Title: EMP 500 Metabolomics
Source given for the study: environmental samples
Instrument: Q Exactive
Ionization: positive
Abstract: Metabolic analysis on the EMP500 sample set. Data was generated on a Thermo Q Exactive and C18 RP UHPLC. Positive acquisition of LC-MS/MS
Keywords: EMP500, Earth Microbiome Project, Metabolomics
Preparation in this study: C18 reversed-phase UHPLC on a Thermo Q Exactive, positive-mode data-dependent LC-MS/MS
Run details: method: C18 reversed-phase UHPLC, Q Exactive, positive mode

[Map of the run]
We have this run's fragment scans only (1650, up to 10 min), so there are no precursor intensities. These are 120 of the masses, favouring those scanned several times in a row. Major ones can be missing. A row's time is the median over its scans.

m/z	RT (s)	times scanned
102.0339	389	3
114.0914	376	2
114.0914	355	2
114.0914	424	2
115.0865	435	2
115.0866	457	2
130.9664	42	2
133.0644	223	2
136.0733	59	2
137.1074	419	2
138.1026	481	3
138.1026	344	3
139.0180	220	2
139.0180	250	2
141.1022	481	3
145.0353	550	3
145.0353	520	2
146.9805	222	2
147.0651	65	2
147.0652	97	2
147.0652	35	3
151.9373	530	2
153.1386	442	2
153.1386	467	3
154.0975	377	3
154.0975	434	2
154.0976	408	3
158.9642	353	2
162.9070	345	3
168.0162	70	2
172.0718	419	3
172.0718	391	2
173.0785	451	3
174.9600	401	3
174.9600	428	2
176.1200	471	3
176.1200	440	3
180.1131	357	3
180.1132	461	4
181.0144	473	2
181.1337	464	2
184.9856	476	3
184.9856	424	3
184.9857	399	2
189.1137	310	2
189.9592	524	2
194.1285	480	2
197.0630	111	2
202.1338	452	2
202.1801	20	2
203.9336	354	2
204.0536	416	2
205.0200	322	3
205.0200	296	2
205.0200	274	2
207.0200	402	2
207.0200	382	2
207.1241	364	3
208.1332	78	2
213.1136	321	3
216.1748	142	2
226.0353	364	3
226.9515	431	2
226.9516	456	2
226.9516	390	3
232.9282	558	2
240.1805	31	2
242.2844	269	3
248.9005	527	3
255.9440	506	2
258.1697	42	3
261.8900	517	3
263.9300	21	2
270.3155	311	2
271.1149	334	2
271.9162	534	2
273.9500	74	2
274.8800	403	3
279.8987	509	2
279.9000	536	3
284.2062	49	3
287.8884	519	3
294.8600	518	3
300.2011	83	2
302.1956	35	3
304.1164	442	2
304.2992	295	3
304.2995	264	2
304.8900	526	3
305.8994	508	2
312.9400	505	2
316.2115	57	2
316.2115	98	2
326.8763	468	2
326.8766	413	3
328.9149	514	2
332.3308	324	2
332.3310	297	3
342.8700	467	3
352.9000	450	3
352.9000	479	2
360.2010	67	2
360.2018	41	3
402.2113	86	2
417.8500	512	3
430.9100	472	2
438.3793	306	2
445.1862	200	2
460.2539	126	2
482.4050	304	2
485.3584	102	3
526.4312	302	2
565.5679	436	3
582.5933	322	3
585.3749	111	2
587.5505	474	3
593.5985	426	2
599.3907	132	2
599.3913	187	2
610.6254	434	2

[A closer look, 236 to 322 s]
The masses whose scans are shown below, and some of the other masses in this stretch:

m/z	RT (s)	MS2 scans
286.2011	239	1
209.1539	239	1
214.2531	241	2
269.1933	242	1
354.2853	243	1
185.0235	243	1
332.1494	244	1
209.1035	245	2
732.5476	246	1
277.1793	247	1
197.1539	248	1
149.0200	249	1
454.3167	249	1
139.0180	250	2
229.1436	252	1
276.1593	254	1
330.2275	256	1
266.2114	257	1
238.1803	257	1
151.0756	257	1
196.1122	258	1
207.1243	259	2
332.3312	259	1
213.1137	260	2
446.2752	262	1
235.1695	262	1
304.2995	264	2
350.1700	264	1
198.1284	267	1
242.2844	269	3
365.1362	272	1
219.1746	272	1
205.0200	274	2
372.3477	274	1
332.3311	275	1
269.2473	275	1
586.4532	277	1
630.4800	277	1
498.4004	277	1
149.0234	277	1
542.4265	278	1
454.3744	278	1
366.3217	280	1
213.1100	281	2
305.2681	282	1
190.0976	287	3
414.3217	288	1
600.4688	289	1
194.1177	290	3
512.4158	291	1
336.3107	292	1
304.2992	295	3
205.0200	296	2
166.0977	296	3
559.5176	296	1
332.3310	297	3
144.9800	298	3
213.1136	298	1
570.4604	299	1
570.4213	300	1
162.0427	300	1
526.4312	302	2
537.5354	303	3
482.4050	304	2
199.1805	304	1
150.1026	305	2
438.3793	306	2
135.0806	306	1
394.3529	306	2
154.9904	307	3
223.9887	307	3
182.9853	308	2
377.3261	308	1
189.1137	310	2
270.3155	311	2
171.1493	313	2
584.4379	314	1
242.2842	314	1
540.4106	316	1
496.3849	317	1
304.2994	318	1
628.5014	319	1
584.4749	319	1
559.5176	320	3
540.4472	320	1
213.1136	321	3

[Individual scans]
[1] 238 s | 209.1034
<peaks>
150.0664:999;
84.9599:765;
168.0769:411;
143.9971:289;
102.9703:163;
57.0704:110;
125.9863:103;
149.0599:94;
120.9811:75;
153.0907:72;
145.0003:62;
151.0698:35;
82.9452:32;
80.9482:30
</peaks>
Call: Best ion formula, uncertain: C9H13N4O2+. This ion alone may not settle the call. (p = 0.69)

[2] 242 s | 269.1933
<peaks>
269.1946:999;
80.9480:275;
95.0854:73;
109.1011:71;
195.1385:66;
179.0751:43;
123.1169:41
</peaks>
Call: Small ions: 123.1169 C9H15+, 109.1011 C8H13+, 95.0854 C7H11+.

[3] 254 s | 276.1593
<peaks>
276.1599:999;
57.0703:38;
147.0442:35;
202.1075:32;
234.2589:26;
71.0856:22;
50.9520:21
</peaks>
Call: Fragment formulas: 147.0442 C9H7O2+, 71.0856 C5H11+, 57.0703 C4H9+. Best ion formula, uncertain: C16H22NO3+. (p = 0.60)

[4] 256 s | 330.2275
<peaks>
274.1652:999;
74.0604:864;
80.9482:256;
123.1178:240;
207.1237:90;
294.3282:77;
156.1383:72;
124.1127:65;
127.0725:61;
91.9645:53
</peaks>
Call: Likely formula C17H31NO5 ([M+H]+, ion C17H32NO5+). (p = 0.84).
Candidates for C17H31NO5 [M+H]+, with the chance of each: 0.16 CC(=O)CC(=O)OC1CC(C)(C)N(OCC(C)(C)O)C(C)(C)C1; 0.15 CC(C)(C)OC(=O)CCC(=O)OC1CC(C)(C)N(O)C(C)(C)C1 (in silico); 0.69 something else

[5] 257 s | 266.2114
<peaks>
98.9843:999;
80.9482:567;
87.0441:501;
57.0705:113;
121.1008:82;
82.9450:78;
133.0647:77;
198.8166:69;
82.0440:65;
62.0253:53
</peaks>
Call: Best ion formula, uncertain: C16H28NO2+. This ion alone may not settle the call. Some main peaks are unassigned, so the spectrum may be mixed.

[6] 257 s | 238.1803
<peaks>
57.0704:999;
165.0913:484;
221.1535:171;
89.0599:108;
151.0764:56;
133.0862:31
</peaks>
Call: Fragments: 165.0913 C10H13O2+, 57.0704 C4H9+. [M+NH4]+ of C14H20O2; best candidate, uncertain: 2,6-Di-tert-butyl-1,4-benzoquinone, CC(C)(C)C1=CC(=O)C=C(C(C)(C)C)C1=O. (p = 0.61).
Candidates for C14H20O2 [M+NH4]+, with the chance of each: 0.61 2,6-Di-tert-butyl-1,4-benzoquinone, CC(C)(C)C1=CC(=O)C=C(C(C)(C)C)C1=O; 0.12 CC(C)(C)C1=CC(=O)C(C(C)(C)C)=CC1=O; 0.27 something else

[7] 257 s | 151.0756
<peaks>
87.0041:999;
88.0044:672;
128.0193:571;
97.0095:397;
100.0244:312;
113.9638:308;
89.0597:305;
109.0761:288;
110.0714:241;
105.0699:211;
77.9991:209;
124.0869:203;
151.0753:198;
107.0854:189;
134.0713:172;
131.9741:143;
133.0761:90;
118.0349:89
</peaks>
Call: Likely formula C9H10O2 ([M+H]+, ion C9H11O2+). Some main peaks are unassigned, so the spectrum may be mixed.

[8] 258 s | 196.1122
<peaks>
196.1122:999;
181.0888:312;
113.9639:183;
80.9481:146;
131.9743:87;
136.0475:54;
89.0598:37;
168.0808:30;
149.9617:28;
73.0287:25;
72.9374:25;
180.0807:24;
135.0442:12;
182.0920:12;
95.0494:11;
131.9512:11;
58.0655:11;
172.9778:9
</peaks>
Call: Fragments: 180.0807 C13H10N+, 168.0808 C12H10N+. Likely formula C14H13N ([M+H]+, ion C14H14N+).

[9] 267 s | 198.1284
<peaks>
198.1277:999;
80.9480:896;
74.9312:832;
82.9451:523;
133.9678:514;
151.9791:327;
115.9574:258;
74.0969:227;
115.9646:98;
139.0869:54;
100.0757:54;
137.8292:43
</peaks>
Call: Best ion formula, uncertain: C14H16N+. Possibly formed in the source. Some main peaks are unassigned, so the spectrum may be mixed.

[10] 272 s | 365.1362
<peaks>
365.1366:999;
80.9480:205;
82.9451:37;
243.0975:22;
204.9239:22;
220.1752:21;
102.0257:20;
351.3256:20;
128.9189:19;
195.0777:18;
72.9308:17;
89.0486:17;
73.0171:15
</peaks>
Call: Best ion formula, uncertain: C20H22NaO5+. A better scan would help confirm this.

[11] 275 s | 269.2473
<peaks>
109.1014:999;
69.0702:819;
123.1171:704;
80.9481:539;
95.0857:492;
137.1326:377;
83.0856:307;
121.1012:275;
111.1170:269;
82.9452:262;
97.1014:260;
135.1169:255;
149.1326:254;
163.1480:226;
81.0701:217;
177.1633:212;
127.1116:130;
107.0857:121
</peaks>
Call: Fragment formulas: 123.1171 C9H15+, 109.1014 C8H13+, 69.0702 C5H9+. Likely formula C17H32O2 ([M+H]+, ion C17H33O2+). (p = 0.85).
Candidates for C17H32O2 [M+H]+, with the chance of each: 0.16 CC(O)CC1C(C)(O)CCC2C(C)(C)CCCC21C; 0.84 something else

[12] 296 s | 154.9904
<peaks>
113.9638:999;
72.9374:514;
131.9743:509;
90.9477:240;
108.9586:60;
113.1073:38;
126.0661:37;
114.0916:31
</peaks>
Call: Likely inorganic or metal-containing ion. (p = 0.80)

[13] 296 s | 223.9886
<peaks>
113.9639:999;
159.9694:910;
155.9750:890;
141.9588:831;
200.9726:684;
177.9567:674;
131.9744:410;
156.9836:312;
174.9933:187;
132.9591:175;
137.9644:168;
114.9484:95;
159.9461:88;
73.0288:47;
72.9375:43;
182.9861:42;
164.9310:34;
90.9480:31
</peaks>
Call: Likely inorganic or metal-containing ion. (p = 0.80)

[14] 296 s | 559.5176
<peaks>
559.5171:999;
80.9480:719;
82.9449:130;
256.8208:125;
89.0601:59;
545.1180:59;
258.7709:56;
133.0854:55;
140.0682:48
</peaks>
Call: The ion is C34H68N2NaO2+. This ion alone may not settle the call.

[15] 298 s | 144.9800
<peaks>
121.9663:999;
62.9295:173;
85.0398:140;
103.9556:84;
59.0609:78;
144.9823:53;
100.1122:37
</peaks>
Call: Unassigned.

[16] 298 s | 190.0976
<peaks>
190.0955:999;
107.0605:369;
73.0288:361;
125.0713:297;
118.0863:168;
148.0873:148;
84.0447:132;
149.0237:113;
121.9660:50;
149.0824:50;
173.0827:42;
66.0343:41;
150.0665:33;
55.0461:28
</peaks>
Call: Mass differences fit C2H2O to 148.0873. Small ions: 107.0605 C6H7N2+, 84.0447 C4H6NO+, 66.0343 C4H4N+. Often a marker: 84.0447 (glutamate or glutamine fragment); isomers are possible.

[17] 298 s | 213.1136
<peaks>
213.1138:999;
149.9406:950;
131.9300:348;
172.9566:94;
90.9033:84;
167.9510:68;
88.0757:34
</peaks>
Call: Likely inorganic or metal-containing ion. (p = 0.80)

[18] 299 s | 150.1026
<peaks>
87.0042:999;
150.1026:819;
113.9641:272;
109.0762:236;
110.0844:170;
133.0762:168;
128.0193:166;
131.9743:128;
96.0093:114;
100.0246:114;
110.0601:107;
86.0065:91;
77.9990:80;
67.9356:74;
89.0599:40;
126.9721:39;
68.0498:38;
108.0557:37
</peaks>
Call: The ion is C8H12N3+. A better scan would help confirm this.

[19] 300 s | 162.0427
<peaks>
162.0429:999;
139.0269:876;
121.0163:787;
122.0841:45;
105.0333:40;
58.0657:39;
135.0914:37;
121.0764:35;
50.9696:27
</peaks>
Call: Reads as calcium adduct ion (CaC2H10N4O2+). (p = 0.67)

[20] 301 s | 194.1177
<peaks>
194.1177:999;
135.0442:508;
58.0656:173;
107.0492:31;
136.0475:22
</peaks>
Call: Assigned ions: 135.0442 C8H7O2+, 107.0492 C7H7O+, 58.0656 C3H8N+. Likely formula C11H16NO2 ([M]+, ion C11H16NO2+). (p = 0.88).
Candidates for C11H16NO2 [M]+, with the chance of each: 0.57 (4-carboxyphenyl)methyl-trimethylazanium, C[N+](C)(C)Cc1ccc(C(=O)O)cc1; 0.06 (3-carboxyphenyl)methyl-trimethylazanium, C[N+](C)(C)Cc1cccc(C(=O)O)c1; 0.37 something else

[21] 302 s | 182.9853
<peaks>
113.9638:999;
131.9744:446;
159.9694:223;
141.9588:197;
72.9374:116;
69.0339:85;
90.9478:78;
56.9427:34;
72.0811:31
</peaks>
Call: Likely inorganic or metal-containing ion. (p = 0.80)

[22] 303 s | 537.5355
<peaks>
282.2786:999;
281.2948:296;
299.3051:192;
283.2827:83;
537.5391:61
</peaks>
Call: Tentatively N-[2-(hexadecanoylamino)ethyl]hexadecanamide, CCCCCCCCCCCCCCCC(=O)NCCNC(=O)CCCCCCCCCCCCCCC or a related isomer (C34H68N2O2, [M+H]+). (p = 0.68) Class: Fatty Acyls.

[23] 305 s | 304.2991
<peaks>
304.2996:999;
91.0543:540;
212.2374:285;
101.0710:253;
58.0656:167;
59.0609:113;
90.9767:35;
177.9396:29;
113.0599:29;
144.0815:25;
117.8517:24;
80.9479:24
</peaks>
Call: Fragment formulas: 212.2374 C14H30N+, 91.0543 C7H7+, 58.0656 C3H8N+. [M]+ of C21H38N; probably Benzododecinium, CCCCCCCCCCCC[N+](C)(C)Cc1ccccc1 or a near isomer. (p = 0.73)

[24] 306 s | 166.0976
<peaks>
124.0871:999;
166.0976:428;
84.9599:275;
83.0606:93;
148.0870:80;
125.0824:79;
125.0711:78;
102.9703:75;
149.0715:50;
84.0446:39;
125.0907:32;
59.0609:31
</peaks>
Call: Likely formula C8H11N3O ([M+H]+, ion C8H12N3O+). (p = 0.87).
Candidates for C8H11N3O [M+H]+, with the chance of each: 0.08 N-(2,4-diaminophenyl)acetamide, CC(=O)Nc1ccc(N)cc1N; 0.05 CC(=O)Nc1cnc(C)nc1C (in silico); 0.03 N-(2,5-dimethylpyrimidin-4-yl)acetamide, CC(=O)Nc1nc(C)ncc1C (in silico); 0.84 something else

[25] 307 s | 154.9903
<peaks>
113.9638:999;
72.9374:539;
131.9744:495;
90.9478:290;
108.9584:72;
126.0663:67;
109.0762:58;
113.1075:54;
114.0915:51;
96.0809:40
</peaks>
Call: Likely inorganic or metal-containing ion. (p = 0.80)

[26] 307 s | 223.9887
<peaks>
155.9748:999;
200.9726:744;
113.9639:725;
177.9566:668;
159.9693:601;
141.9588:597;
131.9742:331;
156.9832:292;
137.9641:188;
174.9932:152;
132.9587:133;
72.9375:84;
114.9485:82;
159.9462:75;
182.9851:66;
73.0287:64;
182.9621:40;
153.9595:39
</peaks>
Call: Likely inorganic or metal-containing ion. (p = 0.80)

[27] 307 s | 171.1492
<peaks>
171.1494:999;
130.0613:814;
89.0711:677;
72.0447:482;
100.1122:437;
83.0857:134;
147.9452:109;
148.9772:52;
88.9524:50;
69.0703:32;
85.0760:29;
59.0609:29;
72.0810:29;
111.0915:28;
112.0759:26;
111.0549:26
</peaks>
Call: Likely formula C9H18N2O ([M+H]+, ion C9H19N2O+). (p = 0.91)

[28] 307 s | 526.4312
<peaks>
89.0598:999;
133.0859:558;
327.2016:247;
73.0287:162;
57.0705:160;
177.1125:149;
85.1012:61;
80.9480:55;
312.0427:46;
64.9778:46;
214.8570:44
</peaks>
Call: Fragments: 327.2016 C14H31O8+, 85.1012 C6H13+, 73.0287 C3H5O2+, 57.0705 C4H9+. Tentatively CCCCCCCCCCCCCOCCOCCOCCOCCOCCOCCOCCO or a related isomer (C27H56O8, [M+NH4]+). (p = 0.69) Class: Organooxygen compounds.

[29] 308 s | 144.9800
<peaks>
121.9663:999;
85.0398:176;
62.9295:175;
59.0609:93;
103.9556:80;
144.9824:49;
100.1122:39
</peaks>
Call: Likely inorganic or metal-containing ion. A better scan would help confirm this. (p = 0.62)

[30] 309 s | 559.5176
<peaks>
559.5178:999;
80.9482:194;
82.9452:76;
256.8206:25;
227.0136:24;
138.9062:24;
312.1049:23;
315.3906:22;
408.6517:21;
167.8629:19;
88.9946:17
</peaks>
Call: The ion is C34H68N2NaO2+. This ion alone may not settle the call.

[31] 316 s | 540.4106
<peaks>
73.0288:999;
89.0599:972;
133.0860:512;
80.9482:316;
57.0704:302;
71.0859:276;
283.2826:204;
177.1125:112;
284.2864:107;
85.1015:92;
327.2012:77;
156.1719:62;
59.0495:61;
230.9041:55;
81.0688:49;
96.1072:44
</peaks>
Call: Fragment formulas: 177.1125 C8H17O4+, 133.0860 C6H13O3+, 89.0599 C4H9O2+, 73.0288 C3H5O2+, 71.0859 C5H11+, 57.0704 C4H9+. Likely formula C27H54O9 ([M+NH4]+, ion C27H58NO9+). (p = 0.83)

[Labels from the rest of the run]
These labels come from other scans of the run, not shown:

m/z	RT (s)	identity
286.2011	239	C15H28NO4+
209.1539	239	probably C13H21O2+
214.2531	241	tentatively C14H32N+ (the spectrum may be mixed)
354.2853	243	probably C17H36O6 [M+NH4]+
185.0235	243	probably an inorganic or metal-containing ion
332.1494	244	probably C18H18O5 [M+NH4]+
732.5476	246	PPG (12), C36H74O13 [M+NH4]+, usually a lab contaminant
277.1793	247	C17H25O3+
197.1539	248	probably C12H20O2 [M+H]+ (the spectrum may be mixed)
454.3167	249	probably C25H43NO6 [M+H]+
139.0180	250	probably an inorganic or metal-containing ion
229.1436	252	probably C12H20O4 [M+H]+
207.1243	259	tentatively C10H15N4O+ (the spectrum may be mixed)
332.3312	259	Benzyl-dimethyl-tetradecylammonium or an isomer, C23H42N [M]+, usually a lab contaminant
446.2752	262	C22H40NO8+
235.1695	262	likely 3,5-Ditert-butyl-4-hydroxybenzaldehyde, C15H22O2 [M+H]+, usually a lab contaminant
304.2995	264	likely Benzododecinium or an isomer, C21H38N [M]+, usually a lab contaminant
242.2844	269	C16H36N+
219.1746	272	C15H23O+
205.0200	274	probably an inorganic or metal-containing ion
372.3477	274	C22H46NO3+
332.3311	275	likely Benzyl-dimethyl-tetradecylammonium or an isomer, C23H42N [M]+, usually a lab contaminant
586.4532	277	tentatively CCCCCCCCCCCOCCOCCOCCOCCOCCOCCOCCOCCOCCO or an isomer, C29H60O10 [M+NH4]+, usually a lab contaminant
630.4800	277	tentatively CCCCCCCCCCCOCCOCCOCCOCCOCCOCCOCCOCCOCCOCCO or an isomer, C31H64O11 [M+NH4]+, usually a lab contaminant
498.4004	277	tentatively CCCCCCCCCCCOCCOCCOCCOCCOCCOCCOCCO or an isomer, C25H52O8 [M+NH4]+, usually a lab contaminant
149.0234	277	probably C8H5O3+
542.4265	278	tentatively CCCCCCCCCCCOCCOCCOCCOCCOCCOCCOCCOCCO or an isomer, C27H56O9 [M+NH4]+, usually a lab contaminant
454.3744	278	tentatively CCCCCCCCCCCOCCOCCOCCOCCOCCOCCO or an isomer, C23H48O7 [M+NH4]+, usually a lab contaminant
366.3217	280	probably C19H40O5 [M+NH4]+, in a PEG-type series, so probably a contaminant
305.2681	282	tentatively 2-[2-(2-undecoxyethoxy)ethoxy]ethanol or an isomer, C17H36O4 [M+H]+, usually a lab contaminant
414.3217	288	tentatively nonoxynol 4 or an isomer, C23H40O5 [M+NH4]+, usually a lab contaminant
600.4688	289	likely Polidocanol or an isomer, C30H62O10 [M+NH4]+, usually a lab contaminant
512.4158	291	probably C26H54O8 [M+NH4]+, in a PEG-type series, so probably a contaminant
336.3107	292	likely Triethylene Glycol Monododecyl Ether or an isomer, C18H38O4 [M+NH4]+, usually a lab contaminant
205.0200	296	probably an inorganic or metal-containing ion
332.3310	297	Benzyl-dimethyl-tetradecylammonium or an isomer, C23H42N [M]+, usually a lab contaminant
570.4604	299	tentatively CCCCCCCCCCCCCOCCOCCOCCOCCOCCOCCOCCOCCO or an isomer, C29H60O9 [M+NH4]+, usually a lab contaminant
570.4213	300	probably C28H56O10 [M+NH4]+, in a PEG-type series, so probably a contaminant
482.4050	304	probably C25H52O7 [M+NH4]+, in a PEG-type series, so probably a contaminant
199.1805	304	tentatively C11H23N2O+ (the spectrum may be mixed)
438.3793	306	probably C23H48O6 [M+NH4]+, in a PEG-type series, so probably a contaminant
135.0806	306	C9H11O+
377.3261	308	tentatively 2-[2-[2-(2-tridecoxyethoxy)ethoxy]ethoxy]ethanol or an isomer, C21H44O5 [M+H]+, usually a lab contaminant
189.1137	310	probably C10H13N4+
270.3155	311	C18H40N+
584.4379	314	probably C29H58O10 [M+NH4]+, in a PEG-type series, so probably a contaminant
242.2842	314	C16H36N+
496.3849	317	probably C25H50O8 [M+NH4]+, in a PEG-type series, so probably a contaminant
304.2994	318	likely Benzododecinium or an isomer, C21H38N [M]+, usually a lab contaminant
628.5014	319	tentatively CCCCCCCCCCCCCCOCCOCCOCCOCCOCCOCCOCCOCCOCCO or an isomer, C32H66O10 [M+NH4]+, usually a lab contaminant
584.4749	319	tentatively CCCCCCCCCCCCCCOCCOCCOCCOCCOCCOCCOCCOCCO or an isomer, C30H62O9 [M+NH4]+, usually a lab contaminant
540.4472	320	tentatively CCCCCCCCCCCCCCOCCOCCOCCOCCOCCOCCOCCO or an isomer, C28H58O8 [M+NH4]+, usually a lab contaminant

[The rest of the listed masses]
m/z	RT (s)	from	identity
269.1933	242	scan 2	unknown
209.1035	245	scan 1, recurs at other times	tentatively C9H13N4O2+ (perhaps background, or a peak's tail)
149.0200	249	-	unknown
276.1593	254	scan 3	tentatively C16H22NO3+
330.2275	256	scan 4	probably C17H31NO5 [M+H]+
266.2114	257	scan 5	tentatively C16H28NO2+ (the spectrum may be mixed)
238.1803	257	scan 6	tentatively 2,6-Di-tert-butyl-1,4-benzoquinone, C14H20O2 [M+NH4]+, usually a lab contaminant
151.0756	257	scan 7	probably C9H10O2 [M+H]+ (the spectrum may be mixed)
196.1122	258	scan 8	probably C14H13N [M+H]+
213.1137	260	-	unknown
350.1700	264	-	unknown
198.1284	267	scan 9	tentatively C14H16N+ (the spectrum may be mixed)
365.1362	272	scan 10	tentatively C20H22NaO5+
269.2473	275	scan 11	probably C17H32O2 [M+H]+
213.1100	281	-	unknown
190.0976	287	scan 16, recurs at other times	unknown (perhaps background, or a peak's tail)
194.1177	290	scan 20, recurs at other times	probably C11H16NO2 [M]+ (perhaps background, or a peak's tail)
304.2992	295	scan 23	likely Benzododecinium or an isomer, C21H38N [M]+, usually a lab contaminant
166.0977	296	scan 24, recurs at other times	probably C8H11N3O [M+H]+ (perhaps background, or a peak's tail)
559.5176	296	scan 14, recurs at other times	probably C34H68N2NaO2+ (perhaps background, or a peak's tail)
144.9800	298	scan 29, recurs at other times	probably an inorganic or metal-containing ion (perhaps background, or a peak's tail)
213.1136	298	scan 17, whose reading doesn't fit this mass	unknown
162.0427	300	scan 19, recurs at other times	probably a calcium adduct ion (perhaps background, or a peak's tail)
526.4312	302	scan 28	tentatively CCCCCCCCCCCCCOCCOCCOCCOCCOCCOCCOCCO or an isomer, C27H56O8 [M+NH4]+, usually a lab contaminant
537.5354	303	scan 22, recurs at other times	tentatively N-[2-(hexadecanoylamino)ethyl]hexadecanamide or an isomer, C34H68N2O2 [M+H]+, usually a lab contaminant (perhaps background, or a peak's tail)
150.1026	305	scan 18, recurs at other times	probably C8H12N3+ (perhaps background, or a peak's tail)
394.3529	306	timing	probably [M+NH4]+ of the molecule that gives 377.3261 (C21H44O5), usually a lab contaminant
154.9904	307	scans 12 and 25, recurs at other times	probably an inorganic or metal-containing ion (perhaps background, or a peak's tail)
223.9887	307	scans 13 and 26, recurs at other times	probably an inorganic or metal-containing ion (perhaps background, or a peak's tail)
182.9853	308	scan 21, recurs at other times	probably an inorganic or metal-containing ion (perhaps background, or a peak's tail)
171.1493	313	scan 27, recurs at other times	probably C9H18N2O [M+H]+ (perhaps background, or a peak's tail)
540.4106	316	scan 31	probably C27H54O9 [M+NH4]+, in a PEG-type series, so probably a contaminant
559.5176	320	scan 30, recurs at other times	probably C34H68N2NaO2+ (perhaps background, or a peak's tail)
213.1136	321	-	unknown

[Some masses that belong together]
- At 308 s, 2 masses probably come from one molecule, tentatively 2-[2-[2-(2-tridecoxyethoxy)ethoxy]ethoxy]ethanol or an isomer (C21H44O5), usually a lab contaminant: 377.3261 [M+H]+ and 394.3529 [M+NH4]+.